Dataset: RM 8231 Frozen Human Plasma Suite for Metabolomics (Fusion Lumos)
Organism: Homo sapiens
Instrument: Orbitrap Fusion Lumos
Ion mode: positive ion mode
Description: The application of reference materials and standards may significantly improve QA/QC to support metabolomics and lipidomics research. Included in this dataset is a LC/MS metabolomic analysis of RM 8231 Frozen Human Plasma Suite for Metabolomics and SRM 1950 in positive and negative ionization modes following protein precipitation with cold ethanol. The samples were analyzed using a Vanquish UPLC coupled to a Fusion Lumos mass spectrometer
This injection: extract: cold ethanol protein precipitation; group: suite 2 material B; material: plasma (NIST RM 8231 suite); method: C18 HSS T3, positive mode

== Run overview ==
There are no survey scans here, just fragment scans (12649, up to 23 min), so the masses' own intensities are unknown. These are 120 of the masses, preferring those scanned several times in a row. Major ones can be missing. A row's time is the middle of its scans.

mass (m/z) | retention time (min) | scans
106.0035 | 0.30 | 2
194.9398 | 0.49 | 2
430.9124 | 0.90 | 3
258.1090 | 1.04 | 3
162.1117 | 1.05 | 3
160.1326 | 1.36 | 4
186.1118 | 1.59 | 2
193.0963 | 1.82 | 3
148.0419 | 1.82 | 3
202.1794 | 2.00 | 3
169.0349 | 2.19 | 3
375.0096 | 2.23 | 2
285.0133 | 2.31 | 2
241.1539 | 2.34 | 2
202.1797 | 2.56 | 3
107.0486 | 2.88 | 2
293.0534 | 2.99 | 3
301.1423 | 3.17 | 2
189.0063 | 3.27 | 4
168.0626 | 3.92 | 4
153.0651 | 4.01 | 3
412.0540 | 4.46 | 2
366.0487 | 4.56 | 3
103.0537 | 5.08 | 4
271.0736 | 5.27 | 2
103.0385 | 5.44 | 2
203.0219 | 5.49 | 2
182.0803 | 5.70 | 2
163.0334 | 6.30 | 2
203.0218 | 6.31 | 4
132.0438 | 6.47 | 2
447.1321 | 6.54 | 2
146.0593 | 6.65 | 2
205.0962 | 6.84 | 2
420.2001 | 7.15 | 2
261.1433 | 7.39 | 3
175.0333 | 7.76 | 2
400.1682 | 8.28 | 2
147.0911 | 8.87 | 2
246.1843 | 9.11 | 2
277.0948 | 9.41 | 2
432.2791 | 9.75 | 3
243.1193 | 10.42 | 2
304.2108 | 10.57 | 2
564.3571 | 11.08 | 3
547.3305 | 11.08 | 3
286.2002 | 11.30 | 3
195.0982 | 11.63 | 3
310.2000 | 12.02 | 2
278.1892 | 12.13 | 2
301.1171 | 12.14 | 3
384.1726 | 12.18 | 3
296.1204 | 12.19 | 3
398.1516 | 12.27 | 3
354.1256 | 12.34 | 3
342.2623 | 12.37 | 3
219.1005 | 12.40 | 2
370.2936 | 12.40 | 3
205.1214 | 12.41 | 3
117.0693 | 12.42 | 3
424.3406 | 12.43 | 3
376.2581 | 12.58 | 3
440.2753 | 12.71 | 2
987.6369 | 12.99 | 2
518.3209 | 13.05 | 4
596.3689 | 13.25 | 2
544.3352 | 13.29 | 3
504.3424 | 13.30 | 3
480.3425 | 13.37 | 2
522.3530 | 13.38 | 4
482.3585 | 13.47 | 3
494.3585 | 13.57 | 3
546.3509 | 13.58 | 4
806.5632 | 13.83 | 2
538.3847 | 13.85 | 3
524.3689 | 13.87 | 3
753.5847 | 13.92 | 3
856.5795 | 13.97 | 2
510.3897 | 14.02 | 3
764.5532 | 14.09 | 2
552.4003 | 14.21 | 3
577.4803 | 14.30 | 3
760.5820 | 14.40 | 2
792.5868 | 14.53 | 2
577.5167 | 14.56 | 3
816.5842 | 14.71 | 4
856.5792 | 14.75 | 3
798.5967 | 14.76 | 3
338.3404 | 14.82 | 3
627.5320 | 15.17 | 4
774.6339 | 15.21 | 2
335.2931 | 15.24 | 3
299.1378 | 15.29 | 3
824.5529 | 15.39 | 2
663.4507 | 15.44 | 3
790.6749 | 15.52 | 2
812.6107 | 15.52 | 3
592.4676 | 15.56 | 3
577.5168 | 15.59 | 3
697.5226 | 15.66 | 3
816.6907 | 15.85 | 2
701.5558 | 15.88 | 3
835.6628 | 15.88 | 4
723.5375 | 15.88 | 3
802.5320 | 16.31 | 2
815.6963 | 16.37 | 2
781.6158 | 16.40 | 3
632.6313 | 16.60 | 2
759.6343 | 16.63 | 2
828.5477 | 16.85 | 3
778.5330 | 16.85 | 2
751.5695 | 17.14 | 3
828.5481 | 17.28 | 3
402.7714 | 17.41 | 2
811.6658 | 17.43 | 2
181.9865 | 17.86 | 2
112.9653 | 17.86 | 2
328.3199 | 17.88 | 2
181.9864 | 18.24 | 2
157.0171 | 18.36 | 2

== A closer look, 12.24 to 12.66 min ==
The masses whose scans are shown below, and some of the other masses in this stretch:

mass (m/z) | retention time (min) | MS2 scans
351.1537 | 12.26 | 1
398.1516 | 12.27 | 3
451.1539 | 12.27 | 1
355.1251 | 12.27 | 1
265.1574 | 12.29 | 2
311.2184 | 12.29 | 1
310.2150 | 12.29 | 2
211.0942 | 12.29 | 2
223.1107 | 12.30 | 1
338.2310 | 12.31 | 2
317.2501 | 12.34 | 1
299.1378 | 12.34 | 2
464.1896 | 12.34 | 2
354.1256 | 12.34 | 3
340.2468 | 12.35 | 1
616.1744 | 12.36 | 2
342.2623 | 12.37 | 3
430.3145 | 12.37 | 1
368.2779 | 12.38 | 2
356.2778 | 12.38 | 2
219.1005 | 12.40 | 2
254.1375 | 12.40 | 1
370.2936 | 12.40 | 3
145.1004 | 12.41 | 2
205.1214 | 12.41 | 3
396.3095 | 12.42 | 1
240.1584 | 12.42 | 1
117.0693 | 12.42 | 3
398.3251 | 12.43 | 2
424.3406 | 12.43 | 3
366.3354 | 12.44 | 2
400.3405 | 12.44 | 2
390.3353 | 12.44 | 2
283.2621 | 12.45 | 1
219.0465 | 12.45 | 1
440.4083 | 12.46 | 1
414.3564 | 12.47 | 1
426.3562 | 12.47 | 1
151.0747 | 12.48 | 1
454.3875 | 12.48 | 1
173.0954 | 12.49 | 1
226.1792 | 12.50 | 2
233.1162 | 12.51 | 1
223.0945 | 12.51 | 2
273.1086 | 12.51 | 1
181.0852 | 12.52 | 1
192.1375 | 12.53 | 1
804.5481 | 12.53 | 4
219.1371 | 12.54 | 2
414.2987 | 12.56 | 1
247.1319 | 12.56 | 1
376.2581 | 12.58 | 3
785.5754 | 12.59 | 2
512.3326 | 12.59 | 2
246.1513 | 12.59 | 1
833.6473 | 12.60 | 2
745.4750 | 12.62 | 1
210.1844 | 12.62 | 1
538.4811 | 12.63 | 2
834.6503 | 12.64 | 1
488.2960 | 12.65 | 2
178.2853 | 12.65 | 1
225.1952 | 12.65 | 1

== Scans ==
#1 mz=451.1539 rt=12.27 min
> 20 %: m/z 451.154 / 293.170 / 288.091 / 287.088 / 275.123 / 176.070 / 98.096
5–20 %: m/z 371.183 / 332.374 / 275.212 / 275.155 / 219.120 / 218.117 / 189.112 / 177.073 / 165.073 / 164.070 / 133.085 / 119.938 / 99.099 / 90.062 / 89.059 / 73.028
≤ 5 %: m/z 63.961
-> Fragments with one fitting formula: 133.085 C6H13O3+, 98.096 C6H12N+, 89.059 C4H9O2+, 73.028 C3H5O2+. Often a marker: 89.059 (polyethylene glycol unit); isomers are possible.

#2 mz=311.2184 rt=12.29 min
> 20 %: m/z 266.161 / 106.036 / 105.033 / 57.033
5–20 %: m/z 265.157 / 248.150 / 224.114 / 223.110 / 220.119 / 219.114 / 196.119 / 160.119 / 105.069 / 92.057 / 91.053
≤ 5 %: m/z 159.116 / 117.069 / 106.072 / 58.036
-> The ion is C21H28NO+. What was isolated is the M+1 isotope of that ion.

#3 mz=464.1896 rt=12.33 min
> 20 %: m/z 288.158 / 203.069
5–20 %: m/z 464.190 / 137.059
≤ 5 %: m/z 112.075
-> The ion is C23H30NO9+.

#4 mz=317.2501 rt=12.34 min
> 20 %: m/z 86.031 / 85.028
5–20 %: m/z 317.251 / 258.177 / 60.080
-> The ion is C17H34NO4+. Confidence 0.90. Likely class: Fatty Acyls. What was isolated is the M+1 isotope of that ion.

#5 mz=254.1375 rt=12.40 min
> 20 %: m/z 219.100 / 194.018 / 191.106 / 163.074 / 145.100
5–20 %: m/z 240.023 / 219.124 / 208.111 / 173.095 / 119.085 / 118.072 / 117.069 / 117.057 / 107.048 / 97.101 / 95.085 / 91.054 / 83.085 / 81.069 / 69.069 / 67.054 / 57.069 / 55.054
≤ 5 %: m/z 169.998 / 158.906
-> Best structure, with high confidence: Ibuprofen carboxy acid, CC(Cc1ccc(C(C)C(=O)O)cc1)C(=O)O (C13H16O4, [M+NH4]+). Confidence 0.95.
Candidates for C13H16O4 [M+NH4]+, with the chance of each: Ibuprofen carboxy acid, CC(Cc1ccc(C(C)C(=O)O)cc1)C(=O)O (0.95); none of these (0.05)
Peak formulas, by exact mass: 55.054 C4H7+; 57.069 C4H9+; 67.054 C5H7+; 69.069 C5H9+; 81.069 C6H9+; 83.085 C6H11+; 91.054 C7H7+ benzyl/tropylium; 95.085 C7H11+; 97.101 C7H13+; 107.048 C7H7O+; 117.069 C9H9+; 119.085 C9H11+; 145.100 C11H13+; 163.074 C10H11O2+; 173.095 C12H13O+; 191.106 C12H15O2+; 219.100 C13H15O3+

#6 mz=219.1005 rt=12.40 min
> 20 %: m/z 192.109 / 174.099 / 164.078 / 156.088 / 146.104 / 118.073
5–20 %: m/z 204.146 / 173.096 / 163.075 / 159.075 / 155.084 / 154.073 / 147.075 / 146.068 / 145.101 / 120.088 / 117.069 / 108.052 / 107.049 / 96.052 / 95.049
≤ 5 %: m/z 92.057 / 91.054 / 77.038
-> Elutes with scan 5, and the two masses fit one molecule, C13H16O4, as [M+NH4]+ there and [M+H-H2O]+ here. So this ion is probably C13H15O3+.

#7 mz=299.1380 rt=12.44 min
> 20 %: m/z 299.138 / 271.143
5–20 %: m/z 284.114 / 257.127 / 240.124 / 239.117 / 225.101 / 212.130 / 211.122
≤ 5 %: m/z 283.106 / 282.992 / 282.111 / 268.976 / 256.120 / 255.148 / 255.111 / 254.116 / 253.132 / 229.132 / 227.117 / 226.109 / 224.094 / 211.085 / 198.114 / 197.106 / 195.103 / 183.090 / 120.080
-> C17H19N2O3+; most likely C17H18N2O3 as [M+H]+. No structure assigned. Confidence 0.80.
Peak formulas, by exact mass: 120.080 C8H10N+; 183.090 C12H11N2+; 197.106 C13H13N2+; 198.114 C13H14N2+•; 211.085 C13H11N2O+; 211.122 C14H15N2+; 212.130 C14H16N2+•; 225.101 C14H13N2O+; 226.109 C14H14N2O+•; 227.117 C14H15N2O+; 229.132 C14H17N2O+; 239.117 C15H15N2O+; 240.124 C15H16N2O+•; 253.132 C16H17N2O+; 254.116 C16H16NO2+; 255.111 C15H15N2O2+; 255.148 C16H19N2O+; 257.127 C15H17N2O2+; 271.143 C16H19N2O2+; 282.111 C17H16NO3+; 283.106 C16H15N2O3+; 284.114 C16H16N2O3+•; 299.138 C17H19N2O3+ (precursor)

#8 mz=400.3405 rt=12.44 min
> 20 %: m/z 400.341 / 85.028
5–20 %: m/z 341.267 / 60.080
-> The ion is C23H46NO4+. Confidence 1.00. Likely class: Fatty Acyls.
Peak formulas, by exact mass: 60.080 C3H10N+; 85.028 C4H5O2+; 341.267 C20H37O4+; 400.341 C23H46NO4+ (precursor)

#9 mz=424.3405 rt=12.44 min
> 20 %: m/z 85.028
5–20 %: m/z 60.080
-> The ion is C25H46NO4+. Confidence 1.00. Likely class: Fatty Acyls.
Peak formulas, by exact mass: 60.080 C3H10N+; 85.028 C4H5O2+

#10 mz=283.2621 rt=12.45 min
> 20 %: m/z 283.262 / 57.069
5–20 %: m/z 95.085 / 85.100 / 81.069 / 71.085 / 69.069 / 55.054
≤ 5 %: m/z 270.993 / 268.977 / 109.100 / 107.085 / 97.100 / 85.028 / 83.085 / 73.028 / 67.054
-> The ion is C18H35O2+. Confidence 1.00.
Peak formulas, by exact mass: 55.054 C4H7+; 57.069 C4H9+; 67.054 C5H7+; 69.069 C5H9+; 71.085 C5H11+; 73.028 C3H5O2+; 81.069 C6H9+; 83.085 C6H11+; 85.028 C4H5O2+; 85.100 C6H13+; 95.085 C7H11+; 97.100 C7H13+; 107.085 C8H11+; 109.100 C8H13+; 283.262 C18H35O2+ (precursor)

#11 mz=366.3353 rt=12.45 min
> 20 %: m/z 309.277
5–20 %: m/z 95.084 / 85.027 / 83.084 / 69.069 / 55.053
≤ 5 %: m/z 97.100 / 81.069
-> The ion is C23H44NO2+. Confidence 1.00.
Peak formulas, by exact mass: 55.053 C4H7+; 69.069 C5H9+; 81.069 C6H9+; 83.084 C6H11+; 85.027 C4H5O2+; 95.084 C7H11+; 97.100 C7H13+; 309.277 C20H37O2+

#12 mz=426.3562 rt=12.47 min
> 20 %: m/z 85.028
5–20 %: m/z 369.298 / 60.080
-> The ion is C25H48NO4+. Confidence 1.00. Likely class: Fatty Acyls.
Peak formulas, by exact mass: 60.080 C3H10N+; 85.028 C4H5O2+; 369.298 C22H41O4+

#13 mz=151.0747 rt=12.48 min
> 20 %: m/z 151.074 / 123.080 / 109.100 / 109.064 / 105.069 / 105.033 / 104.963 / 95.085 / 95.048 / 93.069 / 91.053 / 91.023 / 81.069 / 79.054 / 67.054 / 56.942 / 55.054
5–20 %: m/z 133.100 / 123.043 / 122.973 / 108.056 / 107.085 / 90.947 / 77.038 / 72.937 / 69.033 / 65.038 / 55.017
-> The ion is C9H11O2+. Confidence 0.99.
Peak formulas, by exact mass: 55.017 C3H3O+; 55.054 C4H7+; 65.038 C5H5+; 67.054 C5H7+; 69.033 C4H5O+; 77.038 C6H5+; 79.054 C6H7+; 81.069 C6H9+; 91.053 C7H7+; 93.069 C7H9+; 95.048 C6H7O+; 95.085 C7H11+; 105.033 C7H5O+; 105.069 C8H9+; 107.085 C8H11+; 108.056 C7H8O+•; 109.064 C7H9O+; 123.043 C7H7O2+; 123.080 C8H11O+; 151.074 C9H11O2+ (precursor)

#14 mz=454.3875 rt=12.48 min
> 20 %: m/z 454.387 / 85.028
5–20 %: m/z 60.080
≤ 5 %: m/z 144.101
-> Lipid: CAR 20:1 (C27H51NO4, [M+H]+).
Peak formulas, by exact mass: 60.080 C3H10N+; 85.028 C4H5O2+; 144.101 C7H14NO2+; 454.387 C27H52NO4+ (precursor)

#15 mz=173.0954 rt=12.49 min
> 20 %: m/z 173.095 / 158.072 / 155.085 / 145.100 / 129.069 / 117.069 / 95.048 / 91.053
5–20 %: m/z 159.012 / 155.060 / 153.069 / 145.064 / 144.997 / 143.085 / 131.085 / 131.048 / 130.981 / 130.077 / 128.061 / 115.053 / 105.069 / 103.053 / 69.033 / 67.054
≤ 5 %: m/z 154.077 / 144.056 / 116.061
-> The ion is C12H13O+. Confidence 1.00.
Peak formulas, by exact mass: 67.054 C5H7+; 69.033 C4H5O+; 91.053 C7H7+; 95.048 C6H7O+; 103.053 C8H7+; 105.069 C8H9+; 115.053 C9H7+; 117.069 C9H9+; 128.061 C10H8+•; 129.069 C10H9+; 130.077 C10H10+•; 131.048 C9H7O+; 131.085 C10H11+; 143.085 C11H11+; 145.064 C10H9O+; 145.100 C11H13+; 155.085 C12H11+; 158.072 C11H10O+•; 173.095 C12H13O+ (precursor)

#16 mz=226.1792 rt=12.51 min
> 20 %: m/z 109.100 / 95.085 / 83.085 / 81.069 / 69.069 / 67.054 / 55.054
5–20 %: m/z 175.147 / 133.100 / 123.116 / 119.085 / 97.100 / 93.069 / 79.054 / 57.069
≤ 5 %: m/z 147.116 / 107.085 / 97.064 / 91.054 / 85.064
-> The ion is C13H24NO2+. Confidence 0.94.
Peak formulas, by exact mass: 55.054 C4H7+; 57.069 C4H9+; 67.054 C5H7+; 69.069 C5H9+; 79.054 C6H7+; 81.069 C6H9+; 83.085 C6H11+; 85.064 C5H9O+; 91.054 C7H7+; 93.069 C7H9+; 95.085 C7H11+; 97.064 C6H9O+; 97.100 C7H13+; 107.085 C8H11+; 109.100 C8H13+; 119.085 C9H11+; 123.116 C9H15+; 133.100 C10H13+; 147.116 C11H15+

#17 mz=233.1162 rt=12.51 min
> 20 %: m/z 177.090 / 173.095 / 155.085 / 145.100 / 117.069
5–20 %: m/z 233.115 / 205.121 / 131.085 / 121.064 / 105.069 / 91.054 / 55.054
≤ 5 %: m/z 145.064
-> Level 3: related to the [M+H-H2O]+ ion of Ibuprofen carboxy acid, CC(Cc1ccc(C(C)C(=O)O)cc1)C(=O)O, with +CH2 (+14.0157 Da). Ion formula C14H17O3+. Likely change: one more CH2 (methylated form or homolog). The scaffold is a hypothesis.
Peak formulas, by exact mass: 91.054 C7H7+; 105.069 C8H9+; 117.069 C9H9+; 121.064 C8H9O+; 131.085 C10H11+; 145.064 C10H9O+; 145.100 C11H13+; 155.085 C12H11+; 173.095 C12H13O+; 177.090 C11H13O2+; 205.121 C13H17O2+; 233.115 C14H17O3+ (precursor)

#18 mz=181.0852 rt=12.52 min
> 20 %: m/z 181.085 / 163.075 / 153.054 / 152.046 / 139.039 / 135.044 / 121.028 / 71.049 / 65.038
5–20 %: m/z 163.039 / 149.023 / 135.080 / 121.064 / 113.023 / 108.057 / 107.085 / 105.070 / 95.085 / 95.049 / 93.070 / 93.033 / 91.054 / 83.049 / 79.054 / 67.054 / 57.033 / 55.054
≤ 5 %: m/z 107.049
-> The ion is C10H13O3+. May be an in-source fragment. Confidence 1.00.
Peak formulas, by exact mass: 55.054 C4H7+; 57.033 C3H5O+; 65.038 C5H5+; 67.054 C5H7+; 71.049 C4H7O+; 79.054 C6H7+; 83.049 C5H7O+; 91.054 C7H7+; 93.033 C6H5O+; 93.070 C7H9+; 95.049 C6H7O+; 95.085 C7H11+; 105.070 C8H9+; 107.049 C7H7O+; 107.085 C8H11+; 108.057 C7H8O+•; 113.023 C5H5O3+; 121.028 C7H5O2+; 121.064 C8H9O+; 135.044 C8H7O2+; 135.080 C9H11O+; 139.039 C7H7O3+; 152.046 C8H8O3+•; 153.054 C8H9O3+; 163.075 C10H11O2+; 181.085 C10H13O3+ (precursor)

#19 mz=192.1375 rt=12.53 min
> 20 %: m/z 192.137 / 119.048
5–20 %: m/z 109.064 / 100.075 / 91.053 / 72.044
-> The ion is C12H18NO+. Confidence 1.00. Likely class: Benzene and substituted derivatives.
Peak formulas, by exact mass: 72.044 C3H6NO+; 91.053 C7H7+; 100.075 C5H10NO+; 109.064 C7H9O+; 119.048 C8H7O+; 192.137 C12H18NO+ (precursor)

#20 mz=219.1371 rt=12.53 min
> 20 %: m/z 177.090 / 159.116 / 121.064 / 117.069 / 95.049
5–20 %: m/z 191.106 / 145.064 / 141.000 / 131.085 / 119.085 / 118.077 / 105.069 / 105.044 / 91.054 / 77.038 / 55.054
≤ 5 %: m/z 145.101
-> The ion is C14H19O2+. Confidence 1.00.
Peak formulas, by exact mass: 55.054 C4H7+; 77.038 C6H5+; 91.054 C7H7+; 95.049 C6H7O+; 105.069 C8H9+; 117.069 C9H9+; 119.085 C9H11+; 121.064 C8H9O+; 131.085 C10H11+; 145.064 C10H9O+; 145.101 C11H13+; 159.116 C12H15+; 177.090 C11H13O2+; 191.106 C12H15O2+

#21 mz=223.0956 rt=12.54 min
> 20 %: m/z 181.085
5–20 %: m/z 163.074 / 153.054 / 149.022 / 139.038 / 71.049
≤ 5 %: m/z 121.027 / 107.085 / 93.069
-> The ion is C12H15O4+. Confidence 1.00. Likely class: Fatty Acyls.
Peak formulas, by exact mass: 71.049 C4H7O+; 93.069 C7H9+; 107.085 C8H11+; 121.027 C7H5O2+; 139.038 C7H7O3+; 149.022 C8H5O3+; 153.054 C8H9O3+; 163.074 C10H11O2+; 181.085 C10H13O3+

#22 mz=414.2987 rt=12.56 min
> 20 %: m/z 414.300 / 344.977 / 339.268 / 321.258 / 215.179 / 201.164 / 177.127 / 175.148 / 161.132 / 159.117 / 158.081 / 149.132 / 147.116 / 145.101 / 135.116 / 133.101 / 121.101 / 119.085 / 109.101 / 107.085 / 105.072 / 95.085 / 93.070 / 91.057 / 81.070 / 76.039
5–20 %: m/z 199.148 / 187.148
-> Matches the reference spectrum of Glycoursodeoxycholic acid. Formula C26H43NO5, ion [M+H-2H2O]+, structure CC(CCC(=O)NCC(=O)O)C1CCC2C3C(O)CC4CC(O)CCC4(C)C3CCC12C. The isomer glycodeoxycholic acid (CC(CCC(=O)NCC(=O)O)C1CCC2C3CCC4CC(O)CCC4(C)C3CC(O)C12C) fits about as well. Compound class: Lipids and lipid-like molecules > Steroids and steroid derivatives.
Peak formulas, by exact mass: 76.039 C2H6NO2+; 81.070 C6H9+; 93.070 C7H9+; 95.085 C7H11+; 107.085 C8H11+; 109.101 C8H13+; 119.085 C9H11+; 121.101 C9H13+; 133.101 C10H13+; 135.116 C10H15+; 145.101 C11H13+; 147.116 C11H15+; 149.132 C11H17+; 177.127 C12H17O+; 414.300 C26H40NO3+ (precursor)

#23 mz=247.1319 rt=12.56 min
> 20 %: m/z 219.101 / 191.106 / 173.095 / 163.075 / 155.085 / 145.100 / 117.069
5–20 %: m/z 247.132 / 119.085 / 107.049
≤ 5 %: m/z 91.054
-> The ion is C15H19O3+. Confidence 1.00.
Peak formulas, by exact mass: 91.054 C7H7+; 107.049 C7H7O+; 117.069 C9H9+; 119.085 C9H11+; 145.100 C11H13+; 155.085 C12H11+; 163.075 C10H11O2+; 173.095 C12H13O+; 191.106 C12H15O2+; 219.101 C13H15O3+; 247.132 C15H19O3+ (precursor)

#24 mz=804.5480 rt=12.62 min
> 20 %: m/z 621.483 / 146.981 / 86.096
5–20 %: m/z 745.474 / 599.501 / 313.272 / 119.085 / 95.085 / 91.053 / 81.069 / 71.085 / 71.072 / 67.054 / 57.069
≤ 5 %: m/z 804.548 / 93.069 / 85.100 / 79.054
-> C44H80NNaO8P+; most likely C44H80NO8P as [M+Na]+. No structure assigned. Confidence 0.92. Likely class: Glycerophospholipids.
Peak formulas, by exact mass: 57.069 C4H9+; 67.054 C5H7+; 71.085 C5H11+; 79.054 C6H7+; 81.069 C6H9+; 85.100 C6H13+; 86.096 C5H12N+; 91.053 C7H7+; 93.069 C7H9+; 95.085 C7H11+; 119.085 C9H11+; 146.981 C2H5NaO4P+; 313.272 C19H37O3+; 621.483 C41H65O4+; 745.474 C41H71NaO8P+; 804.548 C44H80NNaO8P+ (precursor)

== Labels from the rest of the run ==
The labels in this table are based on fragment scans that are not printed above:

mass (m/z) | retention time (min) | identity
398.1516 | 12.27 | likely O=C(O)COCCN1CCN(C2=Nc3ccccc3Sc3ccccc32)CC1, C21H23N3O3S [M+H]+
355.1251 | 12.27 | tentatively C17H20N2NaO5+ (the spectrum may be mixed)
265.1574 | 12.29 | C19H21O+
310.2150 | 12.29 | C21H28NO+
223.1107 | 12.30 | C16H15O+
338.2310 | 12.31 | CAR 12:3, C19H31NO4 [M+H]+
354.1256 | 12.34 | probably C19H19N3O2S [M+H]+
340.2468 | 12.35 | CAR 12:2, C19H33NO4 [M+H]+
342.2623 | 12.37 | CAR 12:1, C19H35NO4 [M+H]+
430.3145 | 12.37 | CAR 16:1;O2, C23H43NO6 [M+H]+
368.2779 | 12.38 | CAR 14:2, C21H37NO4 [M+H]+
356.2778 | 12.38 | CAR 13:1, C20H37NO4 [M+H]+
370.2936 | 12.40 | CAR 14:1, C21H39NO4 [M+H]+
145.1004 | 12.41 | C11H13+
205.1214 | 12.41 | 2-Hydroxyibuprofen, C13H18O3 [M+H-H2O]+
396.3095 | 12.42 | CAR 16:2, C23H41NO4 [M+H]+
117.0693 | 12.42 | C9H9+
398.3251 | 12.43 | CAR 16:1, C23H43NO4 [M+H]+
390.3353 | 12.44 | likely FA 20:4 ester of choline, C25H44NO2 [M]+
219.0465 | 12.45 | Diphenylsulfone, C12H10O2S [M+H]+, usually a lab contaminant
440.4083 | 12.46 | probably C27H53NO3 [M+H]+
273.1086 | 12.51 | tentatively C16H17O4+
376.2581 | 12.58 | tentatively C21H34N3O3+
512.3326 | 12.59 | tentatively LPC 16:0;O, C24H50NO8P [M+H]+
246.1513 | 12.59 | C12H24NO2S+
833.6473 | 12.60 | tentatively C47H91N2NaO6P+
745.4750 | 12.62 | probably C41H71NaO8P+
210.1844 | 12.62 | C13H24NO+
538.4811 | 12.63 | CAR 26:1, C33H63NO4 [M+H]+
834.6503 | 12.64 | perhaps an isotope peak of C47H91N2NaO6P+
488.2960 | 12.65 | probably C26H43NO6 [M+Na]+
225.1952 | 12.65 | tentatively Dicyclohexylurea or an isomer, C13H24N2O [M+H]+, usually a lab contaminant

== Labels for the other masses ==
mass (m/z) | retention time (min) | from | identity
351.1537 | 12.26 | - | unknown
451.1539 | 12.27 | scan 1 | unknown
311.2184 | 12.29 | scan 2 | perhaps an isotope peak of C21H28NO+
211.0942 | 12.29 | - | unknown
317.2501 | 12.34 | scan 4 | perhaps an isotope peak of C17H34NO4+
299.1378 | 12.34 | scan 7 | probably C17H18N2O3 [M+H]+
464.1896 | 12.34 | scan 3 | probably C23H30NO9+
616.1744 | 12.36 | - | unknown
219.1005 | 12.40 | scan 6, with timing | probably [M+H-H2O]+ of the molecule that gives 254.1375 (Ibuprofen carboxy acid)
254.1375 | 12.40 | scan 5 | Ibuprofen carboxy acid, C13H16O4 [M+NH4]+
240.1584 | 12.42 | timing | probably [M+NH4]+ of the molecule that gives 205.1214 (2-Hydroxyibuprofen)
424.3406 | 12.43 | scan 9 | C25H46NO4+
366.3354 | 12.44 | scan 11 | C23H44NO2+
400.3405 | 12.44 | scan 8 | C23H46NO4+
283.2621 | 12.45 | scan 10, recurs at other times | C18H35O2+ (perhaps background, or a peak's tail)
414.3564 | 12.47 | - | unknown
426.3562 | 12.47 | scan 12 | C25H48NO4+
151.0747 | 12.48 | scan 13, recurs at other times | C9H11O2+ (perhaps background, or a peak's tail)
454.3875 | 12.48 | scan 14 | CAR 20:1, C27H51NO4 [M+H]+
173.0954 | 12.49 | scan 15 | C12H13O+
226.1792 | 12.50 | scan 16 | C13H24NO2+
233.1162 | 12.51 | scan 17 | C14H17O3+
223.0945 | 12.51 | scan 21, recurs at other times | C12H15O4+ (perhaps background, or a peak's tail)
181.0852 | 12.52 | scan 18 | C10H13O3+
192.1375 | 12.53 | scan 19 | C12H18NO+
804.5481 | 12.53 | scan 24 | probably C44H80NO8P [M+Na]+
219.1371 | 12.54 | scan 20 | C14H19O2+
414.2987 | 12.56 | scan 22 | putatively Glycoursodeoxycholic acid or an isomer, C26H43NO5 [M+H-2H2O]+
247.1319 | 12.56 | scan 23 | C15H19O3+
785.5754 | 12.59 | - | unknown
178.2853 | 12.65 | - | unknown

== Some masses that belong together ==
- At 12.40 min, 2 masses probably come from one molecule, Ibuprofen carboxy acid (C13H16O4): 254.1375 [M+NH4]+ and 219.1005 [M+H-H2O]+.
- At 12.41 min, 2 masses probably come from one molecule, 2-Hydroxyibuprofen (C13H18O3): 205.1214 [M+H-H2O]+ and 240.1584 [M+NH4]+.